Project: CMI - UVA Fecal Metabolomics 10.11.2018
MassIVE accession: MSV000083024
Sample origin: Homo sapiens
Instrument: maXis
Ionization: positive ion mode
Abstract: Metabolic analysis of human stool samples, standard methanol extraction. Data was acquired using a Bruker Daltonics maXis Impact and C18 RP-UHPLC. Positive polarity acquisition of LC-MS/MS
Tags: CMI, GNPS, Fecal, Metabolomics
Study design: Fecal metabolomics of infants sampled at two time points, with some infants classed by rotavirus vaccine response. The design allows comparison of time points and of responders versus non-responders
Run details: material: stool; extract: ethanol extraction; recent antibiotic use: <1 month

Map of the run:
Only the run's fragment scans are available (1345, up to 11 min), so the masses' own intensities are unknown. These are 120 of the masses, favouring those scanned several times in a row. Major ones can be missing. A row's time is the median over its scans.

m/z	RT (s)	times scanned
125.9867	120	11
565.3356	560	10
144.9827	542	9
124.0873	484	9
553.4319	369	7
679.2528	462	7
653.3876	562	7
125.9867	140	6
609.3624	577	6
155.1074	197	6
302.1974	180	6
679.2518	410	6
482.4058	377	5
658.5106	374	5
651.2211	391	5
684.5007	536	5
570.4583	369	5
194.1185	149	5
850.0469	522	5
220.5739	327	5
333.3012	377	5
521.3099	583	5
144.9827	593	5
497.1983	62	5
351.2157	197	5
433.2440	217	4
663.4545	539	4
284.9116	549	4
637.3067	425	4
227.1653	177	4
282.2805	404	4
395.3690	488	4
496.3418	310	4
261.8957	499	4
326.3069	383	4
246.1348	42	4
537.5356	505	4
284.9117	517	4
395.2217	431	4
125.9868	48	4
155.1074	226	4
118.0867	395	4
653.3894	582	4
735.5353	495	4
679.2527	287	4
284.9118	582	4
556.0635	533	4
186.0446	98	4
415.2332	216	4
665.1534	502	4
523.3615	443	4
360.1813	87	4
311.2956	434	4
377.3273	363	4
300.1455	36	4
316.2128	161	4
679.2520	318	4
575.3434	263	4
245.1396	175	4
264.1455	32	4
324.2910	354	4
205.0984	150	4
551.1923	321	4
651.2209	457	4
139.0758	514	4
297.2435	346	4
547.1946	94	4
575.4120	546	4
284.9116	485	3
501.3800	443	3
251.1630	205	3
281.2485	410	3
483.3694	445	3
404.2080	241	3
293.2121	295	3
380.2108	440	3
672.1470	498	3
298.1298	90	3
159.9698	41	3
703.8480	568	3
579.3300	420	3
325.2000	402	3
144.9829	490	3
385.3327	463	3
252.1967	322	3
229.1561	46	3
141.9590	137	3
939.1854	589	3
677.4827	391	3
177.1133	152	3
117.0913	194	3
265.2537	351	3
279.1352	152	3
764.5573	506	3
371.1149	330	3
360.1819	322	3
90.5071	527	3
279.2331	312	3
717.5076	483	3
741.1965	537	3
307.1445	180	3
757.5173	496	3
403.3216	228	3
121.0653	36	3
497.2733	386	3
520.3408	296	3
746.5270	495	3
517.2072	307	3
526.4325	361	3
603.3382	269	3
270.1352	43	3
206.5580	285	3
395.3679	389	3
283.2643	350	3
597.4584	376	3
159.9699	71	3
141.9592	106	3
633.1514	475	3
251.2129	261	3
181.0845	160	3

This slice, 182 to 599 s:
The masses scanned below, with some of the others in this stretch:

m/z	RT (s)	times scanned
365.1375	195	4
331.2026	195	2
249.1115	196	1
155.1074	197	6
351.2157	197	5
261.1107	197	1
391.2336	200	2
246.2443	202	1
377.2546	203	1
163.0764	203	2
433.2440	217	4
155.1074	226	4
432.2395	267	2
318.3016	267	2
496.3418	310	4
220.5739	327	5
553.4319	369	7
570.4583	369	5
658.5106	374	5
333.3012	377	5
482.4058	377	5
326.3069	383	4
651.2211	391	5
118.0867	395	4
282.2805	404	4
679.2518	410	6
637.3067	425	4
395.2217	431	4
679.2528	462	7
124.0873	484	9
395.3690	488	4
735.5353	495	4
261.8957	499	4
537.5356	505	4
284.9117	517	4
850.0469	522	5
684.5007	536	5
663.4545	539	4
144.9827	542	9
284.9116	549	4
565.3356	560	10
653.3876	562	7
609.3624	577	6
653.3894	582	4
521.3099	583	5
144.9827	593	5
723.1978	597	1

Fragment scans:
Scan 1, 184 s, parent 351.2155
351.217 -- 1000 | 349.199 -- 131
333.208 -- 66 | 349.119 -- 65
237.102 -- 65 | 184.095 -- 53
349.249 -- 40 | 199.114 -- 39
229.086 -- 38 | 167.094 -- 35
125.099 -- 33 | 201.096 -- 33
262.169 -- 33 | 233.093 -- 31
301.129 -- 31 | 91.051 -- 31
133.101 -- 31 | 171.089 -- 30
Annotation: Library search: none. No confident formula. By mass alone: 133.101 C10H13+.

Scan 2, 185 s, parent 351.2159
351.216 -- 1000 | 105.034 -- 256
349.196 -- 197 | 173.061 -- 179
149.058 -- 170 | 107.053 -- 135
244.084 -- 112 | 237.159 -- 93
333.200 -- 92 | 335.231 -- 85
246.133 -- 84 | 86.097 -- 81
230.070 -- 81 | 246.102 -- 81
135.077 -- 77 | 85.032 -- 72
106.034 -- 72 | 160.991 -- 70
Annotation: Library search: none. No confident formula. By mass alone: 86.097 C5H12N+.

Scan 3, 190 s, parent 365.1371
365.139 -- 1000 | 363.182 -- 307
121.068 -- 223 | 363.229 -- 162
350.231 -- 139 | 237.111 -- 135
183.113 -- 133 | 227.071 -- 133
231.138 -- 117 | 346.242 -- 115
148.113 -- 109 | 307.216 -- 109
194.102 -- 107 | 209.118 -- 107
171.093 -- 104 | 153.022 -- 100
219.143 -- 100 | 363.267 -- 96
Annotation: Ion formula probably C20H22NaO5+. This scan alone may not settle the call.

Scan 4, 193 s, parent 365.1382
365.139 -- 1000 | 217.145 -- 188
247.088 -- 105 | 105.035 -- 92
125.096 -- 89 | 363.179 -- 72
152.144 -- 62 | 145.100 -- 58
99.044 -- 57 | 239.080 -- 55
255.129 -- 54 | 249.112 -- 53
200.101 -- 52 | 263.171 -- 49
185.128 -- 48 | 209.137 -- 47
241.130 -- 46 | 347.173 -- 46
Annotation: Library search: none. No confident formula. By mass alone: 152.144 C10H18N+.

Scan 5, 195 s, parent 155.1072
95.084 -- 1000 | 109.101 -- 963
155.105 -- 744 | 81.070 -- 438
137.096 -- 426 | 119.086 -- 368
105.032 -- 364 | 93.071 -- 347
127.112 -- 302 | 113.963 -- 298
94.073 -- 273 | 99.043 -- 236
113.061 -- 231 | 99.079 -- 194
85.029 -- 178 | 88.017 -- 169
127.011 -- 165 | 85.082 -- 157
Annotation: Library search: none. No confident formula. Losses from the precursor: H2O to 137.096, CO to 127.112, 2 H2O to 119.086, CH2O2 to 109.101. By mass alone: 93.071 C7H9+, 85.029 C4H5O2+, 81.070 C6H9+.

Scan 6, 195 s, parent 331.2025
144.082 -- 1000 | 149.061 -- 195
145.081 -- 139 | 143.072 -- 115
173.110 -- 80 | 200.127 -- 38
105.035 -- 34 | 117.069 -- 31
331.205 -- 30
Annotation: C19H27N2O3+; most likely C19H26N2O3 as [M+H]+. No structure assigned. (p = 0.83). Class: Indoles and derivatives.
Annotated peaks:
144.082 C10H10N+
149.061 C9H9O2+
331.205 C19H27N2O3+ precursor

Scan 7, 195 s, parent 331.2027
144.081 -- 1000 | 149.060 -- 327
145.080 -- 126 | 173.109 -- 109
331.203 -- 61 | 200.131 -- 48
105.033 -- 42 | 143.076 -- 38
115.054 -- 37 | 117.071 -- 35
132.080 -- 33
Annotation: C19H27N2O3+; most likely C19H26N2O3 as [M+H]+. No structure assigned. (p = 0.83). Class: Indoles and derivatives.
Annotated peaks:
105.033 C7H5O+
144.081 C10H10N+
149.060 C9H9O2+
173.109 C11H13N2+
331.203 C19H27N2O3+ precursor

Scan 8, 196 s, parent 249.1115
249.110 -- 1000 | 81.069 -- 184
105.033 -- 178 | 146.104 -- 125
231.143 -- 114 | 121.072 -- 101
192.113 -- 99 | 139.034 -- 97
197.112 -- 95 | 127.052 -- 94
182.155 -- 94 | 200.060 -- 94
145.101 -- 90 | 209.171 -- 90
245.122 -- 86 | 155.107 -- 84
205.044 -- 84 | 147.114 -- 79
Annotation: Ion formula probably C12H18NaO4+. This scan alone may not settle the call.

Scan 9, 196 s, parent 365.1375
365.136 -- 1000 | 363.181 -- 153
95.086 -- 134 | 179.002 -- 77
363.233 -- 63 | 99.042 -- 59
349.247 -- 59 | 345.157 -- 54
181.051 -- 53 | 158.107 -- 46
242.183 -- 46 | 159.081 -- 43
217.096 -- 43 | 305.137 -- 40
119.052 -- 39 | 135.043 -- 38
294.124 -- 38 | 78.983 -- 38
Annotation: Ion formula probably C20H22NaO5+. This scan alone may not settle the call.

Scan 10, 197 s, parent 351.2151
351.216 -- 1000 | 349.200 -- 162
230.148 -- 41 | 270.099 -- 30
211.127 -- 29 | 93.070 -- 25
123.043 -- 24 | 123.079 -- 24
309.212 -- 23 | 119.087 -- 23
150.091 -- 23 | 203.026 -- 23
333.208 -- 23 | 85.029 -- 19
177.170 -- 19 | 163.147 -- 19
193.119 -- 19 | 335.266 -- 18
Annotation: Ion formula probably C18H32NaO5+. This scan alone may not settle the call.

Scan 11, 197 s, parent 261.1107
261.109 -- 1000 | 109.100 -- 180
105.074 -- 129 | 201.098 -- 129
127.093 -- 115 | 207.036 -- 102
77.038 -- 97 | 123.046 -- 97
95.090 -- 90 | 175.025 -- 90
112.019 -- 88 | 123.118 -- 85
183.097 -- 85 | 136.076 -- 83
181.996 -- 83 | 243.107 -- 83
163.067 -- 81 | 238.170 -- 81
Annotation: Ion formula probably C13H18NaO4+. Another ion of the same compound would help confirm this.

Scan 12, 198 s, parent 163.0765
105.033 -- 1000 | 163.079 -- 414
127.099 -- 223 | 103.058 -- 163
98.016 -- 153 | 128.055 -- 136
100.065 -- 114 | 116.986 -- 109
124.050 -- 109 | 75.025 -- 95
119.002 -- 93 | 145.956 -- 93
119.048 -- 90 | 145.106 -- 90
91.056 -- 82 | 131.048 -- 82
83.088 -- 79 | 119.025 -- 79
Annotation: C10H11O2+; most likely C10H10O2 as [M+H]+. No structure assigned. (p = 0.86).
Structure candidates for C10H10O2 [M+H]+, most likely first:
Benzoylacetone, CC(=O)CC(=O)c1ccccc1 (40%)
5-methoxy-4H-chromene, COc1cccc2c1CC=CO2 (11%)
3-(1-methoxyprop-2-ynyl)phenol, C#CC(OC)c1cccc(O)c1 (9%)
Allyl benzoate, C=CCOC(=O)c1ccccc1 (8%)
something else (32%)
Annotated peaks:
91.056 C7H7+
105.033 C7H5O+

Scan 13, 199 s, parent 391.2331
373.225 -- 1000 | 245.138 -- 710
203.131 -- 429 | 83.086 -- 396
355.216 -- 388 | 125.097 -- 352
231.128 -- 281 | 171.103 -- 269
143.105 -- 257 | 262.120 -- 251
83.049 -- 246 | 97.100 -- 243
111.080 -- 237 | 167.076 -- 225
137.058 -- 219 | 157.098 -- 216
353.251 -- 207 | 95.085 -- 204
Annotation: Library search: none. Formula candidates: C20H31N4O4+, score 0.24. Losses from the precursor: H2O to 373.225. By mass alone: 97.100 C7H13+, 83.086 C6H11+.

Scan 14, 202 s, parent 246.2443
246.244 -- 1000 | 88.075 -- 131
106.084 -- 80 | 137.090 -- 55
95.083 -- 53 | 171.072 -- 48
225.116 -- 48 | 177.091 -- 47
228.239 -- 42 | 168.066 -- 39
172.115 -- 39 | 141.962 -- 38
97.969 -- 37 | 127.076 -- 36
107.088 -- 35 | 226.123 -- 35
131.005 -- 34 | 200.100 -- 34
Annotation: Ion formula probably C14H32NO2+.

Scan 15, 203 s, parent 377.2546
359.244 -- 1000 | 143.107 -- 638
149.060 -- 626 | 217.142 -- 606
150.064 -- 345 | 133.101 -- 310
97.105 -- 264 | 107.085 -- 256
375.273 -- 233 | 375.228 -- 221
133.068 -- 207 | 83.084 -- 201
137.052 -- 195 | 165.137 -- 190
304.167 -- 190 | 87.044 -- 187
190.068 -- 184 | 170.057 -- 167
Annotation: Ion formula probably C19H37O7+.

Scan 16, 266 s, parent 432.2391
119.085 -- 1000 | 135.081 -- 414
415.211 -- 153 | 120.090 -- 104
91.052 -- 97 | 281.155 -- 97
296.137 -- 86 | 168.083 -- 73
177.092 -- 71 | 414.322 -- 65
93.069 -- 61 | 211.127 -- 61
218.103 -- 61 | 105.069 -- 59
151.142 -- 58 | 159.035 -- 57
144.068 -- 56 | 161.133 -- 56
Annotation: Ion formula probably C24H34NO6+. (p = 0.83).
Annotated peaks:
119.085 C9H11+
135.081 C9H11O+
161.133 C12H17+
177.092 C11H13O2+
218.103 C9H16NO5+
281.155 C19H21O2+
415.211 C24H31O6+

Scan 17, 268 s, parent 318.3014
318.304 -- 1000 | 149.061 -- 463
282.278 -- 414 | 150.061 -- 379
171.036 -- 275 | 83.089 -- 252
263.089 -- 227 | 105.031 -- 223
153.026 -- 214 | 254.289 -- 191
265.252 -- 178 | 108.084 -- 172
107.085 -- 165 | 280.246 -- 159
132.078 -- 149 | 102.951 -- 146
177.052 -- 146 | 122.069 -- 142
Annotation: Ion formula probably C18H40NO3+. Much of the strong signal is not assigned to this ion.

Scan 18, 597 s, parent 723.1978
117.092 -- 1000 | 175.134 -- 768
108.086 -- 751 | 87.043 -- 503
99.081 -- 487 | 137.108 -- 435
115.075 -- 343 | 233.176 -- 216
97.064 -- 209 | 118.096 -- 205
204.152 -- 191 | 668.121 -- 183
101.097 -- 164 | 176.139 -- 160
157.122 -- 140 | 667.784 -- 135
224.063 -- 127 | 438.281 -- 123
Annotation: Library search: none. No confident formula. By mass alone: 137.108 C8H13N2+, 87.043 C4H7O2+.

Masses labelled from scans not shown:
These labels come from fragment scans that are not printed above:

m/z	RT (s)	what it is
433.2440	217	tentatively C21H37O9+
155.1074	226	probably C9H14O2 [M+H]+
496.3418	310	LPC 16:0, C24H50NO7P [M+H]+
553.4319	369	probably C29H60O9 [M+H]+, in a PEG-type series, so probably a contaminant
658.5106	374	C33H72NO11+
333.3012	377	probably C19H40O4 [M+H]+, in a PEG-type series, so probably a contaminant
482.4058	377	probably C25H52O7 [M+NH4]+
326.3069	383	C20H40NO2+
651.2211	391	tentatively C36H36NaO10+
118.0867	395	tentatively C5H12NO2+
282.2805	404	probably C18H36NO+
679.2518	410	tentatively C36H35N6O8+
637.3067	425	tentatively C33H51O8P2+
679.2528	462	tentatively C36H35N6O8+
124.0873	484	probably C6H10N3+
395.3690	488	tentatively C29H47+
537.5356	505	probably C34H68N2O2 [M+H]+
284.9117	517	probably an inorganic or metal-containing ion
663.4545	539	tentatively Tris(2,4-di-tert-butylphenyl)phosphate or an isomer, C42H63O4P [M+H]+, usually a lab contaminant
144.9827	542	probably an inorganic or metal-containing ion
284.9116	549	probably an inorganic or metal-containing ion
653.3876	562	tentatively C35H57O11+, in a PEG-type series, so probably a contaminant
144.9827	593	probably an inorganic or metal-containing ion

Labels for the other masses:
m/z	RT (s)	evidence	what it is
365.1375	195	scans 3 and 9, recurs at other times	tentatively C20H22NaO5+ (perhaps background, or a peak's tail)
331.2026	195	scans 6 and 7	probably C19H26N2O3 [M+H]+
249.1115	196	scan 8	tentatively C12H18NaO4+
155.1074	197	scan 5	unknown
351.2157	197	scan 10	tentatively C18H32NaO5+
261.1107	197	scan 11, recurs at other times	tentatively C13H18NaO4+ (perhaps background, or a peak's tail)
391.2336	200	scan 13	unknown
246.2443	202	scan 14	tentatively C14H32NO2+
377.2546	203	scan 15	tentatively C19H37O7+
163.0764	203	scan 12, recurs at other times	probably C10H10O2 [M+H]+ (perhaps background, or a peak's tail)
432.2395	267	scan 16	tentatively C24H34NO6+
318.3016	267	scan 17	tentatively C18H40NO3+ (the spectrum may be mixed)
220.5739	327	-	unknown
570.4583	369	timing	probably [M+NH4]+ of the molecule that gives 553.4319 (C29H60O9), in a PEG-type series, so probably a contaminant
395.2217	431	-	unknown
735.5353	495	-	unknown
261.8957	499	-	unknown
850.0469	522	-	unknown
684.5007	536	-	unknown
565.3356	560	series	likely a PEG-type polymer or detergent, in a series 44.026 Da apart in neutral mass
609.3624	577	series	likely a PEG-type polymer or detergent, in a series 44.026 Da apart in neutral mass
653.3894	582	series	likely a PEG-type polymer or detergent, in a series 44.026 Da apart in neutral mass
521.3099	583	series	likely a PEG-type polymer or detergent, in a series 44.026 Da apart in neutral mass
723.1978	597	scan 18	unknown

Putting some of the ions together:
- At 369 s, 2 masses probably come from one molecule, C29H60O9, in a PEG-type series, so probably a contaminant: 553.4319 [M+H]+ and 570.4583 [M+NH4]+.